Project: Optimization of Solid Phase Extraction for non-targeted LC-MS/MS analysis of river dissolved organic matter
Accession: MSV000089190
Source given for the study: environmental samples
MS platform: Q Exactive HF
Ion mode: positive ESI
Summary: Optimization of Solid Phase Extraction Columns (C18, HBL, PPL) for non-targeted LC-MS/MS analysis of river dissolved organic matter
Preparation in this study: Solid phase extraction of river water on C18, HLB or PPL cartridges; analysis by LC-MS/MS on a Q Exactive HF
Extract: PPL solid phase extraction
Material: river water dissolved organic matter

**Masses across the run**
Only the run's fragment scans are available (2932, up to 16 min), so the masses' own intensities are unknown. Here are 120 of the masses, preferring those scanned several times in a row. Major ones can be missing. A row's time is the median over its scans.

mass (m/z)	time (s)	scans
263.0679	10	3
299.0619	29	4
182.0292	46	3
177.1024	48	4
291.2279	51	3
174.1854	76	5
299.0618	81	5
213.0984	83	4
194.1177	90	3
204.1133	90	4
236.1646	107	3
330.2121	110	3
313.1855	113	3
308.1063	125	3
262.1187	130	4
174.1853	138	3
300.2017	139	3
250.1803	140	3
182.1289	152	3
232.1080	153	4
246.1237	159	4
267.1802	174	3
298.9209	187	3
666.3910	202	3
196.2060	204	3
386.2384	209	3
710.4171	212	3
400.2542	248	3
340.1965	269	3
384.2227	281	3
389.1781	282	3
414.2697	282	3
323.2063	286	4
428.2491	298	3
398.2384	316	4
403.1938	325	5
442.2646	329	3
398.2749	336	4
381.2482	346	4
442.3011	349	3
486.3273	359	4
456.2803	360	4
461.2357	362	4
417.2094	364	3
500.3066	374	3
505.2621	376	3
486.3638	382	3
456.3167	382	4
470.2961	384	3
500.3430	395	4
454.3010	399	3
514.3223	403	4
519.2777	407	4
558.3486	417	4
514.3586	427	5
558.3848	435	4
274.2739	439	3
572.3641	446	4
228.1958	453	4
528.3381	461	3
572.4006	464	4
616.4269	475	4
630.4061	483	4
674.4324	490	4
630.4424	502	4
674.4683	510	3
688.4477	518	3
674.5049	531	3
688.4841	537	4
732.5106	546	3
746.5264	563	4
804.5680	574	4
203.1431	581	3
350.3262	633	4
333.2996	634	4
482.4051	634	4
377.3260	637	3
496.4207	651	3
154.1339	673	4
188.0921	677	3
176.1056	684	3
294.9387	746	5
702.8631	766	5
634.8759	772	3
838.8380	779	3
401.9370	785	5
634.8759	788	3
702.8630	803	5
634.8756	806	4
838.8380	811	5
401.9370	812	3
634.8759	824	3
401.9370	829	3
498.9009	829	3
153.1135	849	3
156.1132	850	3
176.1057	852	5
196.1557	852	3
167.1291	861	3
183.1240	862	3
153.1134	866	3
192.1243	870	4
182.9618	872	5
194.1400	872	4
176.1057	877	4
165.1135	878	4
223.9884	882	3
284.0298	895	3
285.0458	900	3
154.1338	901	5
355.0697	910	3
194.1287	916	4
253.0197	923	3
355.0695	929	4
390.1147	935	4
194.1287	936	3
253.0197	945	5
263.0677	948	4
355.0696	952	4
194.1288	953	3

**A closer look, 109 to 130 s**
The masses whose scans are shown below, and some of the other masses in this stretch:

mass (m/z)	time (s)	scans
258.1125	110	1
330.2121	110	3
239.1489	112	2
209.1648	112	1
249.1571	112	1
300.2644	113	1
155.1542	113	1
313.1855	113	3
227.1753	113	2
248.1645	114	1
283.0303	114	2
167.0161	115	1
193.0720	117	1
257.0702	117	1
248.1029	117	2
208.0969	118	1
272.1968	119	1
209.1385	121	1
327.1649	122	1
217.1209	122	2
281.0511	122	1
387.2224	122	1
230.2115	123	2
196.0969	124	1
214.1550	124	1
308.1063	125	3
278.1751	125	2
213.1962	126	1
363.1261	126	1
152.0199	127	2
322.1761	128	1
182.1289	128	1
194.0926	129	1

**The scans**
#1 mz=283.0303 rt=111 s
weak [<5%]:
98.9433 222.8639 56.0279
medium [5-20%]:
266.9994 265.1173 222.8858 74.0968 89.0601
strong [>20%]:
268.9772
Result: Reads as inorganic or metal-containing ion. This scan alone may not settle the call.

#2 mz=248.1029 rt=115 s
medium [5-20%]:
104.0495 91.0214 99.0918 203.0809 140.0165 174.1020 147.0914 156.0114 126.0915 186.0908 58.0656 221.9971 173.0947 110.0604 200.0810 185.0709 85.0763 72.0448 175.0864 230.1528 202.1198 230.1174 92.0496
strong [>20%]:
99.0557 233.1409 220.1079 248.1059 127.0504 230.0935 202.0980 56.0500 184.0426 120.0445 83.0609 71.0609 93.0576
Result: C12H14N3O3+; most likely C12H13N3O3 as [M+H]+. No structure assigned.
Assigned peaks:
  248.1059: C12H14N3O3+ (precursor)
  230.0935: C12H12N3O2+ (H2O lost)
  220.1079: C11H14N3O2+ (CO lost)
  203.0809: C11H11N2O2+ (CH3NO lost)
  202.0980: C11H12N3O+ (CH2O2 lost)
  200.0810: C11H10N3O+ (CH4O2 lost)
  185.0709: C11H9N2O+ (CH5NO2 lost)
  175.0864: C10H11N2O+ (C2H3NO2 lost)
  174.1020: C10H12N3+ (C2H2O3 lost)
  147.0914: C9H11N2+
  127.0504: C5H7N2O2+
  120.0445: C7H6NO+
  110.0604: C6H8NO+
  104.0495: C7H6N+
  99.0557: C4H7N2O+
  93.0576: C6H7N+•
  92.0496: C6H6N+
  85.0763: C4H9N2+
  83.0609: C4H7N2+
  72.0448: C3H6NO+
  71.0609: C3H7N2+
  58.0656: C3H8N+
  56.0500: C3H6N+

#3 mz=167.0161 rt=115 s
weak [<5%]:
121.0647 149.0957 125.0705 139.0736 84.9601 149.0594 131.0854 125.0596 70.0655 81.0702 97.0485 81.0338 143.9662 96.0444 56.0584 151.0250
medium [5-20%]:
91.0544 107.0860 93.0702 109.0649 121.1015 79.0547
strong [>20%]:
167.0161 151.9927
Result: Ranked ion formulas (unconfirmed): C8H7O2S+ 0.62. Assuming C8H7O2S+: assigned product ions: 91.0544 C7H7+, 81.0338 C5H5O+, 79.0547 C6H7+.

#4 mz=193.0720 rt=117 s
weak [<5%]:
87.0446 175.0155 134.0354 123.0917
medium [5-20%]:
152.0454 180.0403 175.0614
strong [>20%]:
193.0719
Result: Ion formula C8H9N4O2+; adduct and structure open.
Assigned peaks:
  193.0719: C8H9N4O2+ (precursor)
  175.0614: C8H7N4O+ (H2O lost)
  152.0454: C6H6N3O2+ (C2H3N lost)
  87.0446: C4H7O2+

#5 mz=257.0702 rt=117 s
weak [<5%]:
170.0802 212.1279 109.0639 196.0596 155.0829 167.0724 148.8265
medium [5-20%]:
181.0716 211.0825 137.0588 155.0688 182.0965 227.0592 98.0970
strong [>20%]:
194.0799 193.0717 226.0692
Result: Likely 1,3-dimethyl-7-(methylsulfinylmethyl)purine-2,6-dione, Cn1c(=O)c2c(ncn2C[S+](C)[O-])n(C)c1=O (C9H12N4O3S, [M+H]+).
Assigned peaks:
  227.0592: C8H11N4O2S+ (CH2O lost)
  211.0825: C8H11N4O3+ (CH2S lost)
  194.0799: C8H10N4O2+•
  193.0717: C8H9N4O2+ (*Cn1cnc2c1c(=O)n(C)c(=O)n2C)
  181.0716: C7H9N4O2+ (*n1cnc2c1c(=O)n(C)c(=O)n2C)
  137.0588: C6H7N3O+•
  98.0970: C6H12N+
Structure candidates for C9H12N4O3S [M+H]+, most likely first:
  73% 1,3-dimethyl-7-(methylsulfinylmethyl)purine-2,6-dione, Cn1c(=O)c2c(ncn2C[S+](C)[O-])n(C)c1=O
  27% none of these

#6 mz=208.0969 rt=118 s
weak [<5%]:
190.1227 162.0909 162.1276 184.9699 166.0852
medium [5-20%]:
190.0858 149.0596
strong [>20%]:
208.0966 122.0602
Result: C11H14NO3+; most likely C11H13NO3 as [M+H]+. No structure assigned.
Assigned peaks:
  208.0966: C11H14NO3+ (precursor)
  190.0858: C11H12NO2+ (H2O lost)
  162.0909: C10H12NO+ (CH2O2 lost)
  149.0596: C9H9O2+ (C2H5NO lost)
  122.0602: C7H8NO+ (C4H6O2 lost)

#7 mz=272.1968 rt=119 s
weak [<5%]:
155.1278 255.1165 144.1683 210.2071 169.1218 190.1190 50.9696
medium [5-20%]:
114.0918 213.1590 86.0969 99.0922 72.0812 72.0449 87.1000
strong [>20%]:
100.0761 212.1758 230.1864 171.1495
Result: [M+H]+ of C13H25N3O3; best candidate, uncertain: N-[4-[3-acetamidopropyl(acetyl)amino]butyl]acetamide, CC(=O)NCCCCN(CCCNC(C)=O)C(C)=O. Class: Carboxylic acids and derivatives.
Assigned peaks:
  230.1864: C11H24N3O2+ (C2H2O lost)
  213.1590: C11H21N2O2+ (C2H5NO lost)
  212.1758: C11H22N3O+ (C2H4O2 lost)
  171.1495: C9H19N2O+
  114.0918: C6H12NO+
  100.0761: C5H10NO+
  99.0922: C5H11N2+
  86.0969: C5H12N+
  72.0812: C4H10N+
  72.0449: C3H6NO+
Structure candidates for C13H25N3O3 [M+H]+, most likely first:
  55% N-[4-[3-acetamidopropyl(acetyl)amino]butyl]acetamide, CC(=O)NCCCCN(CCCNC(C)=O)C(C)=O
  45% none of these

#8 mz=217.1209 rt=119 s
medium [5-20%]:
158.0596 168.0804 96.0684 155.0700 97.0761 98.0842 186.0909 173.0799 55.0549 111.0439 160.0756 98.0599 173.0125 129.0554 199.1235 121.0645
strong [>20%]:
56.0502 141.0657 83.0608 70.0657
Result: By mass alone: 160.0756 C10H10NO+, 121.0645 C8H9O+, 111.0439 C6H7O2+, 97.0761 C5H9N2+, 83.0608 C4H7N2+.

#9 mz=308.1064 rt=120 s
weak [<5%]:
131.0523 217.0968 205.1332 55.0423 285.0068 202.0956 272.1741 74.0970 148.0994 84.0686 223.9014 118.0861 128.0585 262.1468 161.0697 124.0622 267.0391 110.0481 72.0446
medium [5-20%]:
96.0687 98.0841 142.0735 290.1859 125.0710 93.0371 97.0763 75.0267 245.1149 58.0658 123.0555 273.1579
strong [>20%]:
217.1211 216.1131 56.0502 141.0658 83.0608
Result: By mass alone: 141.0658 C6H9N2O2+, 125.0710 C6H9N2O+, 123.0555 C6H7N2O+, 97.0763 C5H9N2+, 83.0608 C4H7N2+.

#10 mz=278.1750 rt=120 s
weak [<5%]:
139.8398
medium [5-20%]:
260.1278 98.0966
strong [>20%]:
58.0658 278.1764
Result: C16H24NO3+; most likely C16H23NO3 as [M+H]+. No structure assigned.
Assigned peaks:
  278.1764: C16H24NO3+ (precursor)
  98.0966: C6H12N+
  58.0658: C3H8N+
Structure candidates for C16H23NO3 [M+H]+, most likely first:
  21% CN(C)CC1CCCCC1(O)c1cccc(C(=O)O)c1
  11% COc1cccc(C2(O)CC(=O)CCC2CN(C)C)c1
  68% none of these

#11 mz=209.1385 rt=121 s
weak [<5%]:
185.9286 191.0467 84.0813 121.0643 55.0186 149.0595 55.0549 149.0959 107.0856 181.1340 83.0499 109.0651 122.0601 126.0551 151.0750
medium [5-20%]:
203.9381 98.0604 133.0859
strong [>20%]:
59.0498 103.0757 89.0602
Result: Likely COCCOCCOCCOCCO (C9H20O5, [M+H]+). Class: Organooxygen compounds.
Assigned peaks:
  133.0859: C6H13O3+ (C3H8O2 lost)
  103.0757: C5H11O2+ (*CCOCCOC)
  89.0602: C4H9O2+
  59.0498: C3H7O+
Structure candidates for C9H20O5 [M+H]+, most likely first:
  80% COCCOCCOCCOCCO
  20% none of these

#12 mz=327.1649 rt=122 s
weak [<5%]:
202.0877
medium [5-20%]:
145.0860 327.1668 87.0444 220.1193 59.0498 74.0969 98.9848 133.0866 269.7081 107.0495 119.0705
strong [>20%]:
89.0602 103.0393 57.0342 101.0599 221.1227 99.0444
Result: C13H27O9+; most likely C13H26O9 as [M+H]+. No structure assigned.
Assigned peaks:
  327.1668: C13H27O9+ (precursor)
  145.0860: C7H13O3+
  133.0866: C6H13O3+
  119.0705: C5H11O3+
  107.0495: C7H7O+
  103.0393: C4H7O3+
  101.0599: C5H9O2+
  99.0444: C5H7O2+
  89.0602: C4H9O2+
  87.0444: C4H7O2+
  59.0498: C3H7O+
  57.0342: C3H5O+

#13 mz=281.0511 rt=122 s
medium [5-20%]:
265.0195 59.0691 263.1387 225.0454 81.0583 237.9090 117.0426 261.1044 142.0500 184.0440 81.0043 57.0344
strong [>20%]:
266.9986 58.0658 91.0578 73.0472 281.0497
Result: Reads as siloxane background ion.

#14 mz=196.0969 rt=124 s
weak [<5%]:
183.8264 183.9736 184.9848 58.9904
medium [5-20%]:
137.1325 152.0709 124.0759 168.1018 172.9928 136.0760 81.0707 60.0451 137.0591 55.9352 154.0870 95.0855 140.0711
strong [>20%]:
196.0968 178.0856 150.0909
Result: Ion formula C10H14NO3+; adduct and structure open.
Assigned peaks:
  196.0968: C10H14NO3+ (precursor)
  178.0856: C10H12NO2+ (H2O lost)
  168.1018: C9H14NO2+ (CO lost)
  154.0870: C8H12NO2+ (C2H2O lost)
  152.0709: C8H10NO2+ (C2H4O lost)
  150.0909: C9H12NO+ (CH2O2 lost)
  140.0711: C7H10NO2+ (C3H4O lost)
  137.0591: C8H9O2+ (C2H5NO lost)
  136.0760: C8H10NO+ (C2H4O2 lost)
  124.0759: C7H10NO+ (C3H4O2 lost)
  95.0855: C7H11+
  81.0707: C6H9+
  60.0451: C2H6NO+

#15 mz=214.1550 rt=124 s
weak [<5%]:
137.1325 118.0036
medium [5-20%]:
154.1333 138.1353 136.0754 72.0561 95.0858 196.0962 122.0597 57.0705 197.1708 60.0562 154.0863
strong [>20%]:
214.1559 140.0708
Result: Ion formula C10H20N3O2+; adduct and structure open. Another ion of the same compound would help confirm this.
Assigned peaks:
  214.1559: C10H20N3O2+ (precursor)
  154.1333: C8H16N3+ (C2H4O2 lost)
  154.0863: C8H12NO2+ (C2H8N2 lost)
  140.0708: C7H10NO2+ (C3H10N2 lost)
  136.0754: C8H10NO+
  122.0597: C7H8NO+
  95.0858: C7H11+
  57.0705: C4H9+

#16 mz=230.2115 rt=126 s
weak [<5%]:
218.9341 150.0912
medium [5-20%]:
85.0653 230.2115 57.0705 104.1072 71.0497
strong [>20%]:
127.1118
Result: Ion formula C13H28NO2+; adduct and structure open.
Assigned peaks:
  230.2115: C13H28NO2+ (precursor)
  127.1118: C8H15O+
  104.1072: C5H14NO+
  85.0653: C5H9O+
  71.0497: C4H7O+
  57.0705: C4H9+

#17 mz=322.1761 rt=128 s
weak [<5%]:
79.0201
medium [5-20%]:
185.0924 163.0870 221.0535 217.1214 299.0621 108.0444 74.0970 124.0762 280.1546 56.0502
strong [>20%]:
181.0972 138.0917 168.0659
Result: Formula C16H23N3O4 ([M+H]+), rings plus double bonds: 7. No structure assigned.
Assigned peaks:
  280.1546: C15H22NO4+ (CH2N2 lost)
  217.1214: C12H15N3O+•
  185.0924: C8H13N2O3+
  181.0972: C9H13N2O2+
  168.0659: C8H10NO3+
  163.0870: C9H11N2O+
  138.0917: C8H12NO+
  124.0762: C7H10NO+
  108.0444: C6H6NO+
  74.0970: C4H12N+
  56.0502: C3H6N+

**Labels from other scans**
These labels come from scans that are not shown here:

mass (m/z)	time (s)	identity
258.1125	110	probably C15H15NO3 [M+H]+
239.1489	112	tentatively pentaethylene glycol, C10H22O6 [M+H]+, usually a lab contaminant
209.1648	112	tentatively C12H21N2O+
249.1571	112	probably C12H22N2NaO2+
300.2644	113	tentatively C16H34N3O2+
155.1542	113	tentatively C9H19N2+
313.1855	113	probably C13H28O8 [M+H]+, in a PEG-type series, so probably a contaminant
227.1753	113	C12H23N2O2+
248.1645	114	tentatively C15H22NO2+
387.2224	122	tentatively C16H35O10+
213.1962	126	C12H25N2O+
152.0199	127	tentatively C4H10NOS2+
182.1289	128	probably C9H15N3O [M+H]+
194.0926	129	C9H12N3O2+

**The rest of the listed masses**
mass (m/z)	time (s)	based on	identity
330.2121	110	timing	probably [M+NH4]+ of the molecule that gives 313.1855 (C13H28O8), in a PEG-type series, so probably a contaminant
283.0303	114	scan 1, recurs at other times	probably an inorganic or metal-containing ion (perhaps background, or a peak's tail)
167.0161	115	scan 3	unassigned
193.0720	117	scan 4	C8H9N4O2+
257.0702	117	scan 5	likely 1,3-dimethyl-7-(methylsulfinylmethyl)purine-2,6-dione, C9H12N4O3S [M+H]+
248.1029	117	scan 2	probably C12H13N3O3 [M+H]+
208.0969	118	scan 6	probably C11H13NO3 [M+H]+
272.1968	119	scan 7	tentatively N-[4-[3-acetamidopropyl(acetyl)amino]butyl]acetamide, C13H25N3O3 [M+H]+
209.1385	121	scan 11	likely COCCOCCOCCOCCO, C9H20O5 [M+H]+, usually a lab contaminant
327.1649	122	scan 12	probably C13H26O9 [M+H]+
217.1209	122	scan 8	unassigned
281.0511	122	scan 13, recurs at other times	probably a siloxane background ion (perhaps background, or a peak's tail)
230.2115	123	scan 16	C13H28NO2+
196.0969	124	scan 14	C10H14NO3+
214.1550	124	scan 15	probably C10H20N3O2+
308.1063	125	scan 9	unassigned
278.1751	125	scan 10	probably C16H23NO3 [M+H]+
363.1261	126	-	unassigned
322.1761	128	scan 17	probably C16H23N3O4 [M+H]+

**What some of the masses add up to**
- At 113 s, 2 masses probably come from one molecule, C13H28O8, in a PEG-type series, so probably a contaminant: 313.1855 [M+H]+ and 330.2121 [M+NH4]+.